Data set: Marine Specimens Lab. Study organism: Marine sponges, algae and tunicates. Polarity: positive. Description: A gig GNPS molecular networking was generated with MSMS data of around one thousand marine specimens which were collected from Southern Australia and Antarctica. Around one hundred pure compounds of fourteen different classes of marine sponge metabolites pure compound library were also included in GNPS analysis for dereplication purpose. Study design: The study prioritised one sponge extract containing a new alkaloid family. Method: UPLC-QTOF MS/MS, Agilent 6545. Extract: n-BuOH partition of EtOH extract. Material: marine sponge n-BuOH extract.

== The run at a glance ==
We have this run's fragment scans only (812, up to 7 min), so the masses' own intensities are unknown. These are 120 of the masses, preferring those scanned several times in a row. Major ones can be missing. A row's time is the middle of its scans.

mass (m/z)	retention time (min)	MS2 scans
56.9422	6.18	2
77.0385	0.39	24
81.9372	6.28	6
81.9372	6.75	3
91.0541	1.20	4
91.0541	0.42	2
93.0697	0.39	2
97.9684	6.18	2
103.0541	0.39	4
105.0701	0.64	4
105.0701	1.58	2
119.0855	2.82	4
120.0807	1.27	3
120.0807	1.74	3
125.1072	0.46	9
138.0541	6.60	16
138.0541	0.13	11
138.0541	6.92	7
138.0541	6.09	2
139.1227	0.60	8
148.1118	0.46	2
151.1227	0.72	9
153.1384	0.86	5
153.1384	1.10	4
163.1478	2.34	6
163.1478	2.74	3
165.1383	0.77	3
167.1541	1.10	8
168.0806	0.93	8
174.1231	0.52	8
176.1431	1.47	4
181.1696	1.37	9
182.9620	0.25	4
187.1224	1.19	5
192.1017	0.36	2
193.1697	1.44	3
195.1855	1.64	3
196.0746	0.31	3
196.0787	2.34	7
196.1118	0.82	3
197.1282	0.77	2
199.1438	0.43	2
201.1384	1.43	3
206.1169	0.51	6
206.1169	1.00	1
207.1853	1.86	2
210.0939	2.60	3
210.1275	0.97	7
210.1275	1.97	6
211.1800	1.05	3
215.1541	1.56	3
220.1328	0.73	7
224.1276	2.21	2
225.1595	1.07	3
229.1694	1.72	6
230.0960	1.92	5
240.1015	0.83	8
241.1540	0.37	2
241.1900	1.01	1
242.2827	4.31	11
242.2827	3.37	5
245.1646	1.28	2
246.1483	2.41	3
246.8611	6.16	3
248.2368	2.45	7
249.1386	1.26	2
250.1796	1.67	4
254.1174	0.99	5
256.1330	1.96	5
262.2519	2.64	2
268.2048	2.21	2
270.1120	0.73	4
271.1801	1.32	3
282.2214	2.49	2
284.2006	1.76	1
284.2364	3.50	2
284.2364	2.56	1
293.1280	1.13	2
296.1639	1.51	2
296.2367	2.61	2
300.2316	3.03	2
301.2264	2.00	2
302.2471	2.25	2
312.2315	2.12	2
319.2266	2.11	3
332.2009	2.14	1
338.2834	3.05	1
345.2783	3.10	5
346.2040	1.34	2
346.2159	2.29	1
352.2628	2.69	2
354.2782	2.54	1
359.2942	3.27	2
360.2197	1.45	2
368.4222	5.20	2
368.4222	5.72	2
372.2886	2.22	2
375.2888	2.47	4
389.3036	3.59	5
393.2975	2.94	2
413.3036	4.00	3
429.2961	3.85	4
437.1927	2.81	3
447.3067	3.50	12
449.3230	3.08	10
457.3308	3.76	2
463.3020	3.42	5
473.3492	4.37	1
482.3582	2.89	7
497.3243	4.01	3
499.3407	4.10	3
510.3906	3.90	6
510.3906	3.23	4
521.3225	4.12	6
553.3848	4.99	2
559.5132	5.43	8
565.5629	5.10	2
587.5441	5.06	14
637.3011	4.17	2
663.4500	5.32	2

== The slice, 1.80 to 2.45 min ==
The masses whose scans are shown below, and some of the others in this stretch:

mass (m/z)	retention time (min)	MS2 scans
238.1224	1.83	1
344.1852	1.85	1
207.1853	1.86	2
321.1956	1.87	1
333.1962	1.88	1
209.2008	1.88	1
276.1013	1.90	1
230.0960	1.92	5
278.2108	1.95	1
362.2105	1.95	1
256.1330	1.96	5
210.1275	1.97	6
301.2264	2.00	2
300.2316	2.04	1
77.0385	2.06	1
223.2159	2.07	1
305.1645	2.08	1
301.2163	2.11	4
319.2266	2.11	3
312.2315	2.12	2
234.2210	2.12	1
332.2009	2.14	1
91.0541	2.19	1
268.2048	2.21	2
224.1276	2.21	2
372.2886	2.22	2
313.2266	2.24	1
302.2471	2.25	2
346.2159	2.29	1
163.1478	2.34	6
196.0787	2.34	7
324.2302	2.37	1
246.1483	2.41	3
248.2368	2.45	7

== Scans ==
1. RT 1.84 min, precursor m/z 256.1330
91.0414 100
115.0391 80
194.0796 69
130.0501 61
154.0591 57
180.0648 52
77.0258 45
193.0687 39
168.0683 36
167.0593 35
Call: Unknown.

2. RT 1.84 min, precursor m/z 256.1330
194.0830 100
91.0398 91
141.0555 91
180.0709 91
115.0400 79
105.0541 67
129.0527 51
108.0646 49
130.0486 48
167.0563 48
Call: Fragments with one fitting formula: 108.0646 C3H10NO3+, 105.0541 C4H9O3+.

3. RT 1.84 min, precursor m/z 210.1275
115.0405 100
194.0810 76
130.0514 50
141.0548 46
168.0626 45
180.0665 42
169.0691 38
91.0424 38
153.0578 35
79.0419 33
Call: No confident match or formula.

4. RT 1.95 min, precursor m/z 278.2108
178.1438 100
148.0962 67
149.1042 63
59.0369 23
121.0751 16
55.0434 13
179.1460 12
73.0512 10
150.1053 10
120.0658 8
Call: Composition C17H28NO2+; not identified further. A better scan would help confirm this. Much of the strong signal is not assigned to this ion.

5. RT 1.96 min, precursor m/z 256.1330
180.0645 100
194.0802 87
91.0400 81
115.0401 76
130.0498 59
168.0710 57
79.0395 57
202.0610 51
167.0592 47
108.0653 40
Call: Fragments with one fitting formula: 108.0653 C3H10NO3+.

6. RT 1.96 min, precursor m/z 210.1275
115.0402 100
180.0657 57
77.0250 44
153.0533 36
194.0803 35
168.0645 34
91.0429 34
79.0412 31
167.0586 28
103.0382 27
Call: Unknown.

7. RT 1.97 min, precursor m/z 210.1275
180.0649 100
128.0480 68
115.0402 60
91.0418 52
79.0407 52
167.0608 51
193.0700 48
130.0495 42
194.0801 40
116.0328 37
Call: Unknown.

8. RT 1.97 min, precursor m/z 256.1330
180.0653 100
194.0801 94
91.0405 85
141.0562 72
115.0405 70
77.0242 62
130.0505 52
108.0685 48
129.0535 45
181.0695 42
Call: Not annotated.

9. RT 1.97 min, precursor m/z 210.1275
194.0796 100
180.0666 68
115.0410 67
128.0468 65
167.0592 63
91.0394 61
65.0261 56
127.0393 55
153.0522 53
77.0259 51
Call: Unassigned.

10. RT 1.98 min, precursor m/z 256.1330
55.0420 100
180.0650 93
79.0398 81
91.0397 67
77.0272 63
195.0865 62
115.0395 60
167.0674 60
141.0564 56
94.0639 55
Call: Not annotated.

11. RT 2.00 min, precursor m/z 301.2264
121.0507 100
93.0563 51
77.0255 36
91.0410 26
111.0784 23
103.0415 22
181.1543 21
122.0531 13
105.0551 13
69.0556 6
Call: Tentative formulas, best first: C19H29N2O+ 0.37.

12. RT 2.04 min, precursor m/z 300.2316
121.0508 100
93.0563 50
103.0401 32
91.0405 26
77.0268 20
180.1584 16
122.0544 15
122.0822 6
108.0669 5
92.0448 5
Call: Tentative formulas, best first: C20H30NO+ 0.74. If right, neutral C20H29NO, [M+H]+.

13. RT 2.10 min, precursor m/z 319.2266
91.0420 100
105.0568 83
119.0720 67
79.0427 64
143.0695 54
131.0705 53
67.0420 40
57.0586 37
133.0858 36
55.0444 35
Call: Composition C20H31O3+; not identified further. A better scan would help confirm this. Much of the strong signal is not assigned to this ion.

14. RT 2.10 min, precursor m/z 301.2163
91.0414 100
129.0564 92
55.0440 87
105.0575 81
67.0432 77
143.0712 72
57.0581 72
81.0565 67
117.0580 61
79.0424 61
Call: Composition C20H29O2+; not identified further. A better scan would help confirm this. Much of the strong signal is not assigned to this ion.

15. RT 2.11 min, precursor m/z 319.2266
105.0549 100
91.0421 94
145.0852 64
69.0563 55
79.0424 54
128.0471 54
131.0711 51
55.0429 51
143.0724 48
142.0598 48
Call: Composition C20H31O3+; not identified further. A better scan would help confirm this. Much of the strong signal is not assigned to this ion.

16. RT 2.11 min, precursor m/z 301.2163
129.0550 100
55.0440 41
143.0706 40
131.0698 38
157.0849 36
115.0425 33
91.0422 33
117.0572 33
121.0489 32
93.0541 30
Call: Composition C20H29O2+; not identified further. A better scan would help confirm this. Much of the strong signal is not assigned to this ion.

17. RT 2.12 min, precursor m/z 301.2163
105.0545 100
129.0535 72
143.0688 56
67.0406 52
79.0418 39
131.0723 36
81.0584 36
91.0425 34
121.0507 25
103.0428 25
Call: Composition C20H29O2+; not identified further. A better scan would help confirm this. Much of the strong signal is not assigned to this ion.

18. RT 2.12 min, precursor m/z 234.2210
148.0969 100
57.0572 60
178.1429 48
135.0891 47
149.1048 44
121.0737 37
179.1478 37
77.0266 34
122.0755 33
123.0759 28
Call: Best ion formula, uncertain: C16H28N+. A better scan would help confirm this. Much of the strong signal is not assigned to this ion.

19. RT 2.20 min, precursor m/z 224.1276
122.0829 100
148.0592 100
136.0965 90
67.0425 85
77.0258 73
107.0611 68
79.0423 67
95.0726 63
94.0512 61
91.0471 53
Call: Best ion formula, uncertain: C12H18NO3+. A better scan would help confirm this.

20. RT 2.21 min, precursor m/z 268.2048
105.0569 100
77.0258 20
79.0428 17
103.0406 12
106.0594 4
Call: Best ion formula, uncertain: C19H26N+. A better scan would help confirm this.

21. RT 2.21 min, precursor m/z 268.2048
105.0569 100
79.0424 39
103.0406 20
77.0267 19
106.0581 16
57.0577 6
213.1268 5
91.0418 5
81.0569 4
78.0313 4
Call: Best ion formula, uncertain: C19H26N+. A better scan would help confirm this.

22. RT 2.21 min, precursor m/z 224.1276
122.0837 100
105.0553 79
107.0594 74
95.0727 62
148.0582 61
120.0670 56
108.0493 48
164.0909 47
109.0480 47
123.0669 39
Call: Best ion formula, uncertain: C12H18NO3+. Much of the strong signal is not assigned to this ion.

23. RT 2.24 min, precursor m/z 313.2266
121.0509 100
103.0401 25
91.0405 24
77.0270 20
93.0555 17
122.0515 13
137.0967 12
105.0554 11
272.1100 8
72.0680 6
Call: Tentative formulas, best first: C20H29N2O+ 0.38.

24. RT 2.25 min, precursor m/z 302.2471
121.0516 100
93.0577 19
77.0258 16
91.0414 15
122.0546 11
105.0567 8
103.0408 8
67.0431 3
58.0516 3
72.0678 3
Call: Tentative formulas, best first: C20H32NO+ 0.72.

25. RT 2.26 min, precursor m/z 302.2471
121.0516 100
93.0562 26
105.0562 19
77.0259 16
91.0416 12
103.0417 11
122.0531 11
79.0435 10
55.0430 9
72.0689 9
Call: Tentative formulas, best first: C20H32NO+ 0.67.

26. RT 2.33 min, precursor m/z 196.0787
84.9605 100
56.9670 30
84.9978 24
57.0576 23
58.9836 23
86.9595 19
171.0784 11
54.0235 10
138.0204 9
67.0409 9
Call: No confident match or formula.

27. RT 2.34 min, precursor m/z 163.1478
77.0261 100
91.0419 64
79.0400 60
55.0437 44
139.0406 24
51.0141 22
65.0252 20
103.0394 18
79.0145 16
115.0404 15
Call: Not annotated.

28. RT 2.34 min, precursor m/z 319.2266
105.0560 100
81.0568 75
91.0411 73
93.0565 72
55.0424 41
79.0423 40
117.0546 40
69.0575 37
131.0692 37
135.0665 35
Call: Fragments with one fitting formula: 117.0546 C5H9O3+.

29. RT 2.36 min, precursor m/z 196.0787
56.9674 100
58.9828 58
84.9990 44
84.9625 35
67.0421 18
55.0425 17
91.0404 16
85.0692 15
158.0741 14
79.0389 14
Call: No annotation.

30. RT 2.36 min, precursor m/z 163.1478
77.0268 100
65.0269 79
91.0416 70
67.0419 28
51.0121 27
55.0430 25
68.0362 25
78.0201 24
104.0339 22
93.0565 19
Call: No annotation.

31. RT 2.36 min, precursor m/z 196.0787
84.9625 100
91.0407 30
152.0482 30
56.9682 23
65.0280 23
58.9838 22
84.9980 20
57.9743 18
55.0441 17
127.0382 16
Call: No annotation.

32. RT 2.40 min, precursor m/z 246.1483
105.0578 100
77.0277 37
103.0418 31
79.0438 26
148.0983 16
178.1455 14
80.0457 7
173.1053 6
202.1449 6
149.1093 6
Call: Likely formula C15H19NO2 ([M+H]+, ion C15H20NO2+). A better scan would help confirm this.

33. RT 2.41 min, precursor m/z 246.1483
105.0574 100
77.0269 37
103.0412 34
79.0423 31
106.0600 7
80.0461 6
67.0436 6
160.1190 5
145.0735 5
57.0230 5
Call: Likely formula C15H19NO2 ([M+H]+, ion C15H20NO2+). A better scan would help confirm this.

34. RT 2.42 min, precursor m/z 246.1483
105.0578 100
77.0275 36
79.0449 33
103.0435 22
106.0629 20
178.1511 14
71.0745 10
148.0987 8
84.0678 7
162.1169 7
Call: Composition C15H20NO2+; not identified further. A better scan would help confirm this. Much of the strong signal is not assigned to this ion.

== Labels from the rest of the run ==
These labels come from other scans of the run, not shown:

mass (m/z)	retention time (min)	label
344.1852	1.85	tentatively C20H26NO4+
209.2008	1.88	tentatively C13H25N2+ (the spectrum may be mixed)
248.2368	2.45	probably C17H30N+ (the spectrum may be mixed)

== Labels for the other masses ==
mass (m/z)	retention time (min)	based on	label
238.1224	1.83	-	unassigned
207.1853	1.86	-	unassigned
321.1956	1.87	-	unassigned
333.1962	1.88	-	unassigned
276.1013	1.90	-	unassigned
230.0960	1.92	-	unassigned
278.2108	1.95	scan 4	probably C17H28NO2+ (the spectrum may be mixed)
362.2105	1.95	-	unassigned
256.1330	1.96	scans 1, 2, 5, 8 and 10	unassigned
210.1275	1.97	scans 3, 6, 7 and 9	unassigned
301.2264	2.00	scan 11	unassigned
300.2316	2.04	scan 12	unassigned
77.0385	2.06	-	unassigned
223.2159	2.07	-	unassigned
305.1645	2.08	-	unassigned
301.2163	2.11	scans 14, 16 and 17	probably C20H29O2+ (the spectrum may be mixed)
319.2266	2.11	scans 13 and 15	probably C20H31O3+ (the spectrum may be mixed)
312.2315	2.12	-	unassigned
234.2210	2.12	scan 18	tentatively C16H28N+ (the spectrum may be mixed)
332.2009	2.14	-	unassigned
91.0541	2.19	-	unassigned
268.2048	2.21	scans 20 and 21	tentatively C19H26N+
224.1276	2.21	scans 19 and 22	tentatively C12H18NO3+
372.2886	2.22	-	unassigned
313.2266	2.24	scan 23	unassigned
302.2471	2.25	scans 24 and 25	unassigned
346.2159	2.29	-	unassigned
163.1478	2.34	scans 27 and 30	unassigned
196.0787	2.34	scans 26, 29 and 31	unassigned
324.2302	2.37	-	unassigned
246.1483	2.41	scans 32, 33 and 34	probably C15H19NO2 [M+H]+